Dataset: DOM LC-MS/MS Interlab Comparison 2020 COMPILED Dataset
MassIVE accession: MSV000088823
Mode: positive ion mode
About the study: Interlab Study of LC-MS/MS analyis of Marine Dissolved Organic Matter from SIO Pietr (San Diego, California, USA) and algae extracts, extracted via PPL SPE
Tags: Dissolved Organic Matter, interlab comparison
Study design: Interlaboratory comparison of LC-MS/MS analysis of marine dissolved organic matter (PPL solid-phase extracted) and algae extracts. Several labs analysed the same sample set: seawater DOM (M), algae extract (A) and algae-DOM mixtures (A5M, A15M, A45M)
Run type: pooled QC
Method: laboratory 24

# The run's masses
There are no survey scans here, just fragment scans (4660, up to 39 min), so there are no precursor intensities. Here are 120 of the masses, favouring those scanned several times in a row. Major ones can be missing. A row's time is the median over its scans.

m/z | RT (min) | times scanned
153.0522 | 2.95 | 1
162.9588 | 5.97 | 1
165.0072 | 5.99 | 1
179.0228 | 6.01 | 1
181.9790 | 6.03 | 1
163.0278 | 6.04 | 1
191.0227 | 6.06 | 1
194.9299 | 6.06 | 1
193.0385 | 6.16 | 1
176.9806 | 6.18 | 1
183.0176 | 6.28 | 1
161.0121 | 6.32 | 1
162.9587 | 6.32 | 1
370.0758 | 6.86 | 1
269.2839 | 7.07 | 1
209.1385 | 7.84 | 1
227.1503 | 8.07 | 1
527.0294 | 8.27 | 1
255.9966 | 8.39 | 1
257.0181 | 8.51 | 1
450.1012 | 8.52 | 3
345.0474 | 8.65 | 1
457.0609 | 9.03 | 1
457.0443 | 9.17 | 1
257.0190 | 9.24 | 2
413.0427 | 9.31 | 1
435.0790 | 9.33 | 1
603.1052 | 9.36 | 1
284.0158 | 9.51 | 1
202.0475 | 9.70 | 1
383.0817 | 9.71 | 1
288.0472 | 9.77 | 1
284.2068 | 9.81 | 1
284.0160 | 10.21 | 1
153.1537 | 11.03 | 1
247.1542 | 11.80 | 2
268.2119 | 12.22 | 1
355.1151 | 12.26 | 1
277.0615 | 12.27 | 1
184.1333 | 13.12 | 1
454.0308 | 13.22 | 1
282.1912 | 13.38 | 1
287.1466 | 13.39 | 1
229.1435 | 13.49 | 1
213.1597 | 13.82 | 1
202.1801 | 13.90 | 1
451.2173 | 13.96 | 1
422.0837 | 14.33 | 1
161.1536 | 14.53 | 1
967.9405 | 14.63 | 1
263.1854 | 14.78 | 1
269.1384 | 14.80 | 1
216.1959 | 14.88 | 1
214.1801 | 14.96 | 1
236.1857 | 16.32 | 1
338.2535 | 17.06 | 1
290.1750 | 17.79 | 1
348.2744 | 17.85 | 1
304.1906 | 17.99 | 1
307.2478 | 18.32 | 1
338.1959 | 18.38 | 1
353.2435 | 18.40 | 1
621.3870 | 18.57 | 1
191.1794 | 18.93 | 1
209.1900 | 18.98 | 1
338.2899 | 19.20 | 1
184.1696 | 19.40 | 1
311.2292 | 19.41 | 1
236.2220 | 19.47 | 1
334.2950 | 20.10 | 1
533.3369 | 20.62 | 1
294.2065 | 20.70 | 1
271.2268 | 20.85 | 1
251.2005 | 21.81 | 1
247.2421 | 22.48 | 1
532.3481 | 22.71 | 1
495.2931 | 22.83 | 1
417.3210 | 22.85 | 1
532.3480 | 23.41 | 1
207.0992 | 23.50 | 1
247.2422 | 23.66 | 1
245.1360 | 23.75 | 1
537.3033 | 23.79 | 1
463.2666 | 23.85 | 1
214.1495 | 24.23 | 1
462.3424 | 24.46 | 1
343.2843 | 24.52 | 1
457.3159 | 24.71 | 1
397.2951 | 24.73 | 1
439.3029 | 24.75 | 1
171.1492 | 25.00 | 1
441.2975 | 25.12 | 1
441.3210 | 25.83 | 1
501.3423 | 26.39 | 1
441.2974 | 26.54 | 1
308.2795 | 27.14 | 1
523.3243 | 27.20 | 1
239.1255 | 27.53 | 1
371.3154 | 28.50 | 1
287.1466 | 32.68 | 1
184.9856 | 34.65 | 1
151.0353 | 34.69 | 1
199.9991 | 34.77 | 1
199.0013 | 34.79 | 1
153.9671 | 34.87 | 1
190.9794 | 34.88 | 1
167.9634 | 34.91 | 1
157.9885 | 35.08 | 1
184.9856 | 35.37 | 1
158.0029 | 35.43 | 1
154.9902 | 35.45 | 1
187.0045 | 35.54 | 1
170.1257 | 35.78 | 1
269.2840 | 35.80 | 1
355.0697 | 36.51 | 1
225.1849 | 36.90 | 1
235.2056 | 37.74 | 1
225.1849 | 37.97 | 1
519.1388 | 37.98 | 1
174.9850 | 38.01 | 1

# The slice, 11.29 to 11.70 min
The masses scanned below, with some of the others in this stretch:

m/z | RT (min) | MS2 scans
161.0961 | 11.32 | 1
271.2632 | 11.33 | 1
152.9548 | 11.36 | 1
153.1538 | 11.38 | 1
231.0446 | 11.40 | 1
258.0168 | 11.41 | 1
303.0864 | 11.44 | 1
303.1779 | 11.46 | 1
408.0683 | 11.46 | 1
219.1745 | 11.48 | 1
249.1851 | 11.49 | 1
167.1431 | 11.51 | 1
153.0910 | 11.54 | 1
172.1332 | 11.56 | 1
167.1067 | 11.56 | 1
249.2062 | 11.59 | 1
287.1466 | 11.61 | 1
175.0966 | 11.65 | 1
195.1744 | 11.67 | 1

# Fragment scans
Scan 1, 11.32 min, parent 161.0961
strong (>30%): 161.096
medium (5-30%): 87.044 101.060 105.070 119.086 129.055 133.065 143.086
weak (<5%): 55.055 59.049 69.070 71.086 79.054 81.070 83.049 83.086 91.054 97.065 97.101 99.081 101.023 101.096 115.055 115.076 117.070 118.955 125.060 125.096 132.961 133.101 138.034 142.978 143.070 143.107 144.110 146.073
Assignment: Composition C11H13O+; not identified further. Confidence 0.94.
Assigned peaks: m/z 55.055 C4H7+; m/z 59.049 C3H7O+; m/z 69.070 C5H9+ (C6H4O lost); m/z 81.070 C6H9+ (C5H4O lost); m/z 91.054 C7H7+ (C4H6O lost); m/z 97.065 C6H9O+ (C5H4 lost); m/z 105.070 C8H9+ (C3H4O lost); m/z 117.070 C9H9+ (C2H4O lost); m/z 119.086 C9H11+ (C2H2O lost); m/z 133.065 C9H9O+ (C2H4 lost); m/z 133.101 C10H13+ (CO lost); m/z 143.086 C11H11+ (H2O lost); m/z 161.096 precursor

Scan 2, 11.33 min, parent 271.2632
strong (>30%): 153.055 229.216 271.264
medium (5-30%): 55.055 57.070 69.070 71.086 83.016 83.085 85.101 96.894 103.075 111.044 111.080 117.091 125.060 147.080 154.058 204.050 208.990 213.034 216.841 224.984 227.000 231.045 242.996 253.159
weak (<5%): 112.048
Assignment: C17H35O2+; most likely C17H34O2 as [M+H]+. No structure assigned.

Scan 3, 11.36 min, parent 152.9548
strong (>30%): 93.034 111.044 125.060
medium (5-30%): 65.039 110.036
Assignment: Unknown.

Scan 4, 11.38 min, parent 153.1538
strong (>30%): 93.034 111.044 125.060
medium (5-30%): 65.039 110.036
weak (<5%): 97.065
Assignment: No confident match or formula.

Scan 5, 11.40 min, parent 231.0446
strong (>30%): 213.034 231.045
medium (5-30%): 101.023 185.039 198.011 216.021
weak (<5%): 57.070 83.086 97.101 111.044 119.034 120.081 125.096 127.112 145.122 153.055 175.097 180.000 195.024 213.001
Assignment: Losses from the precursor: H2O to 213.034. Small ions: 101.023 C4H5O3+, 57.070 C4H9+.

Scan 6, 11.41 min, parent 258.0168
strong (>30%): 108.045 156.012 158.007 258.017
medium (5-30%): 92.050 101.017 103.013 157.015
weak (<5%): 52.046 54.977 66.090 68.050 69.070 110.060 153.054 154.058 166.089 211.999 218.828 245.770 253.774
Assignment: Small ions: 108.045 C6H6NO+, 92.050 C6H6N+.

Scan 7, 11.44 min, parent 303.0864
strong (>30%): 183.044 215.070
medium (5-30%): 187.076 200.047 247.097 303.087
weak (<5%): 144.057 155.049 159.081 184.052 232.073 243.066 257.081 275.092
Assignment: Likely COc1cc(C=O)cc(-c2cc(C=O)cc(OC)c2O)c1O (C16H14O6, [M+H]+). Confidence 0.71.
Assigned peaks: m/z 183.044 C12H7O2+; m/z 187.076 C12H11O2+; m/z 215.070 C13H11O3+ (C3H4O3 lost); m/z 247.097 C14H15O4+ (C2O2 lost); m/z 303.087 precursor
Structure candidates for C16H14O6 [M+H]+, most likely first: 71% COc1cc(C=O)cc(-c2cc(C=O)cc(OC)c2O)c1O; 29% something else

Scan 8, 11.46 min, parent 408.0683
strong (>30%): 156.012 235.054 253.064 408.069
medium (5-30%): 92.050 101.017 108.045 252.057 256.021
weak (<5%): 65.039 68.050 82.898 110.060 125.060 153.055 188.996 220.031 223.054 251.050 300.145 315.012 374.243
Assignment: Best ion formula, uncertain: C17H18N3O5S2+. Confidence 0.66.
Assigned peaks: m/z 92.050 C6H6N+; m/z 101.017 C3H5N2S+; m/z 108.045 C6H6NO+; m/z 153.055 C8H9O3+; m/z 156.012 C6H6NO2S+; m/z 235.054 C11H11N2O2S+; m/z 252.057 C11H12N2O3S+•; m/z 253.064 C11H13N2O3S+; m/z 256.021 C9H10N3O2S2+; m/z 408.069 precursor

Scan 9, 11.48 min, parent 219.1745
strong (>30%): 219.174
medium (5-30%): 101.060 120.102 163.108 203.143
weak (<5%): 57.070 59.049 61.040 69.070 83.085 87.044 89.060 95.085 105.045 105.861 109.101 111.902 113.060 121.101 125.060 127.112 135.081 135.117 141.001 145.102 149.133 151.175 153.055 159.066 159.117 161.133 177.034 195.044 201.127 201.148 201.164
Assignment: C15H23O+; most likely C15H22O as [M+H]+. No structure assigned.

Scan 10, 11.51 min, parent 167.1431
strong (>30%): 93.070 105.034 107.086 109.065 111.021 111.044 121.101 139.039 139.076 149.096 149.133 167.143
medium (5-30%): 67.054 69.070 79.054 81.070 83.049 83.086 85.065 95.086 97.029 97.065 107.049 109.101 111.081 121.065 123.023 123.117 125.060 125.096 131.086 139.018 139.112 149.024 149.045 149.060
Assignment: Composition C11H19O+; not identified further. This ion alone may not settle the call.

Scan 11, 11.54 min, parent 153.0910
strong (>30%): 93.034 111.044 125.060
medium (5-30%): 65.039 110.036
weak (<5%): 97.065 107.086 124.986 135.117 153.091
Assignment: Composition C9H13O2+; not identified further. Confidence 1.00.
Assigned peaks: m/z 65.039 C5H5+ (C4H8O2 lost); m/z 93.034 C6H5O+ (C3H8O lost); m/z 111.044 C6H7O2+ (C3H6 lost); m/z 125.060 C7H9O2+ (C2H4 lost); m/z 153.091 precursor

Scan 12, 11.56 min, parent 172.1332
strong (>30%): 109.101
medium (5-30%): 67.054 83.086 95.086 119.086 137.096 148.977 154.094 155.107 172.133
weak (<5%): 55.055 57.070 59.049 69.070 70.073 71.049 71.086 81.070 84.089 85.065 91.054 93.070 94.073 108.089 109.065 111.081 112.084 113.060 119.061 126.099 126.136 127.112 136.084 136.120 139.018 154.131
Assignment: C9H18NO2+; most likely C9H14O2 as [M+NH4]+. No structure assigned. Confidence 0.79.
Assigned peaks: m/z 67.054 C5H7+; m/z 69.070 C5H9+; m/z 83.086 C6H11+ (C3H7NO2 lost); m/z 95.086 C7H11+ (C2H7NO2 lost); m/z 109.101 C8H13+ (CH5NO2 lost); m/z 111.081 C7H11O+ (C2H7NO lost); m/z 119.086 C9H11+ (2 H2O + NH3 lost); m/z 137.096 C9H13O+ (H2O + NH3 lost); m/z 155.107 C9H15O2+ (NH3 lost); m/z 172.133 precursor

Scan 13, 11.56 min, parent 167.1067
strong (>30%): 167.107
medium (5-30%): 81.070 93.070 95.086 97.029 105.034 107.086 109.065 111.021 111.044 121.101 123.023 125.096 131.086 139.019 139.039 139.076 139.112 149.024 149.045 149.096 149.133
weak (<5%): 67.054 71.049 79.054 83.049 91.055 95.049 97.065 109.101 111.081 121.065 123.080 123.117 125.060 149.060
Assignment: Composition C10H15O2+; not identified further. Possibly formed in the source. Confidence 1.00.
Assigned peaks: m/z 67.054 C5H7+; m/z 71.049 C4H7O+ (C6H8O lost); m/z 79.054 C6H7+ (C4H8O2 lost); m/z 81.070 C6H9+ (C4H6O2 lost); m/z 83.049 C5H7O+ (C5H8O lost); m/z 91.055 C7H7+ (C3H8O2 lost); m/z 93.070 C7H9+ (C3H6O2 lost); m/z 95.049 C6H7O+ (C4H8O lost); m/z 95.086 C7H11+ (C3H4O2 lost); m/z 97.029 C5H5O2+ (C5H10 lost); m/z 97.065 C6H9O+ (C4H6O lost); m/z 105.034 C7H5O+; m/z 107.086 C8H11+ (C2H4O2 lost); m/z 109.065 C7H9O+ (C3H6O lost); m/z 109.101 C8H13+ (C2H2O2 lost); m/z 111.044 C6H7O2+ (C4H8 lost); m/z 111.081 C7H11O+ (C3H4O lost); m/z 121.065 C8H9O+ (C2H6O lost); m/z 121.101 C9H13+ (CH2O2 lost); m/z 123.080 C8H11O+ (C2H4O lost); m/z 123.117 C9H15+ (CO2 lost); m/z 125.060 C7H9O2+ (C3H6 lost); m/z 125.096 C8H13O+ (C2H2O lost); m/z 131.086 C10H11+ (2 H2O lost); m/z 139.076 C8H11O2+ (C2H4 lost); m/z 139.112 C9H15O+ (CO lost); m/z 149.096 C10H13O+ (H2O lost); m/z 167.107 precursor

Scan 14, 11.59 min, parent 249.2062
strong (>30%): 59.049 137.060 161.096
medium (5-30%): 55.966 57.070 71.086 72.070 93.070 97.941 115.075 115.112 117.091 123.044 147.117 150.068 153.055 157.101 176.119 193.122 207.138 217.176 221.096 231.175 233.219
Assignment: C13H29O4+; most likely C13H28O4 as [M+H]+. No structure assigned.

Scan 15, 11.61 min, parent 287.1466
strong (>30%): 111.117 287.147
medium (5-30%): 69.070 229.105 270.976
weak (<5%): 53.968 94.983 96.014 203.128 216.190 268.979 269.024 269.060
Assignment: Tentative formulas, best first: C18H23OS+ 0.24; C12H24NaO6+ 0.08. Small ions: 111.117 C8H15+, 69.070 C5H9+.

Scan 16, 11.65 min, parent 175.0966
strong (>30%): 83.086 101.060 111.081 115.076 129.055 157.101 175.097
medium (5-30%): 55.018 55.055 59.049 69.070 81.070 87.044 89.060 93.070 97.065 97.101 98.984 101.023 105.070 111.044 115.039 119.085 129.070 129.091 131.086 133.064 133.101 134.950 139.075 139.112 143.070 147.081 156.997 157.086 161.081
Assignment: C8H15O4+; most likely C8H14O4 as [M+H]+. No structure assigned. Confidence 0.95.
Assigned peaks: m/z 55.018 C3H3O+; m/z 55.055 C4H7+; m/z 59.049 C3H7O+; m/z 69.070 C5H9+; m/z 81.070 C6H9+ (C2H6O4 lost); m/z 83.086 C6H11+ (C2H4O4 lost); m/z 87.044 C4H7O2+ (C4H8O2 lost); m/z 89.060 C4H9O2+ (C4H6O2 lost); m/z 93.070 C7H9+; m/z 97.065 C6H9O+ (C2H6O3 lost); m/z 97.101 C7H13+ (CH2O4 lost); m/z 101.023 C4H5O3+ (C4H10O lost); m/z 101.060 C5H9O2+ (C3H6O2 lost); m/z 111.044 C6H7O2+; m/z 111.081 C7H11O+ (CH2O2 + H2O lost); m/z 115.039 C5H7O3+ (C3H8O lost); m/z 115.076 C6H11O2+ (C2H4O2 lost); m/z 129.055 C6H9O3+ (C2H6O lost); m/z 129.091 C7H13O2+ (CH2O2 lost); m/z 139.075 C8H11O2+ (2 H2O lost); m/z 143.070 C7H11O3+ (CH4O lost); m/z 157.086 C8H13O3+ (H2O lost); m/z 161.081 C7H13O4+ (CH2 lost); m/z 175.097 precursor

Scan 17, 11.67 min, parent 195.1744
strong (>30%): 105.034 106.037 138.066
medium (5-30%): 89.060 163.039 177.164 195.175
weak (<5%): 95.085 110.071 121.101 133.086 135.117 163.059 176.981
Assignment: Best ion formula, uncertain: C13H23O+.

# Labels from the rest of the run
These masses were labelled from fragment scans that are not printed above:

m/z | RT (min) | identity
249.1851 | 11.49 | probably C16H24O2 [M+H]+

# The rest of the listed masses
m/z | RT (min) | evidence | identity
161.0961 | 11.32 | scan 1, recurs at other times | C11H13O+ (perhaps background, or a peak's tail)
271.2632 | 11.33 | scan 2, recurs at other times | probably C17H34O2 [M+H]+ (perhaps background, or a peak's tail)
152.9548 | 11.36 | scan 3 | unknown
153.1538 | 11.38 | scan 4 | unknown
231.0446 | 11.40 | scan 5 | unknown
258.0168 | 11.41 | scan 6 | unknown
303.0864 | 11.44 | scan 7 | likely COc1cc(C=O)cc(-c2cc(C=O)cc(OC)c2O)c1O, C16H14O6 [M+H]+
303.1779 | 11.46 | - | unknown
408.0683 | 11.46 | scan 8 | tentatively C17H18N3O5S2+
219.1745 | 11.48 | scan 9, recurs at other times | probably C15H22O [M+H]+ (perhaps background, or a peak's tail)
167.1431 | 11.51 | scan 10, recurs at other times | probably C11H19O+ (perhaps background, or a peak's tail)
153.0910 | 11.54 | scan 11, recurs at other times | C9H13O2+ (perhaps background, or a peak's tail)
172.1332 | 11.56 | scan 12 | probably C9H14O2 [M+NH4]+
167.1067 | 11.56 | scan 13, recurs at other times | C10H15O2+ (perhaps background, or a peak's tail)
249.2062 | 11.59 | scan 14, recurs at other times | probably C13H28O4 [M+H]+ (perhaps background, or a peak's tail)
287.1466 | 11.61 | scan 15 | unknown
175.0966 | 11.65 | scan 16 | probably C8H14O4 [M+H]+
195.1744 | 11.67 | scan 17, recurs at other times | tentatively C13H23O+ (perhaps background, or a peak's tail)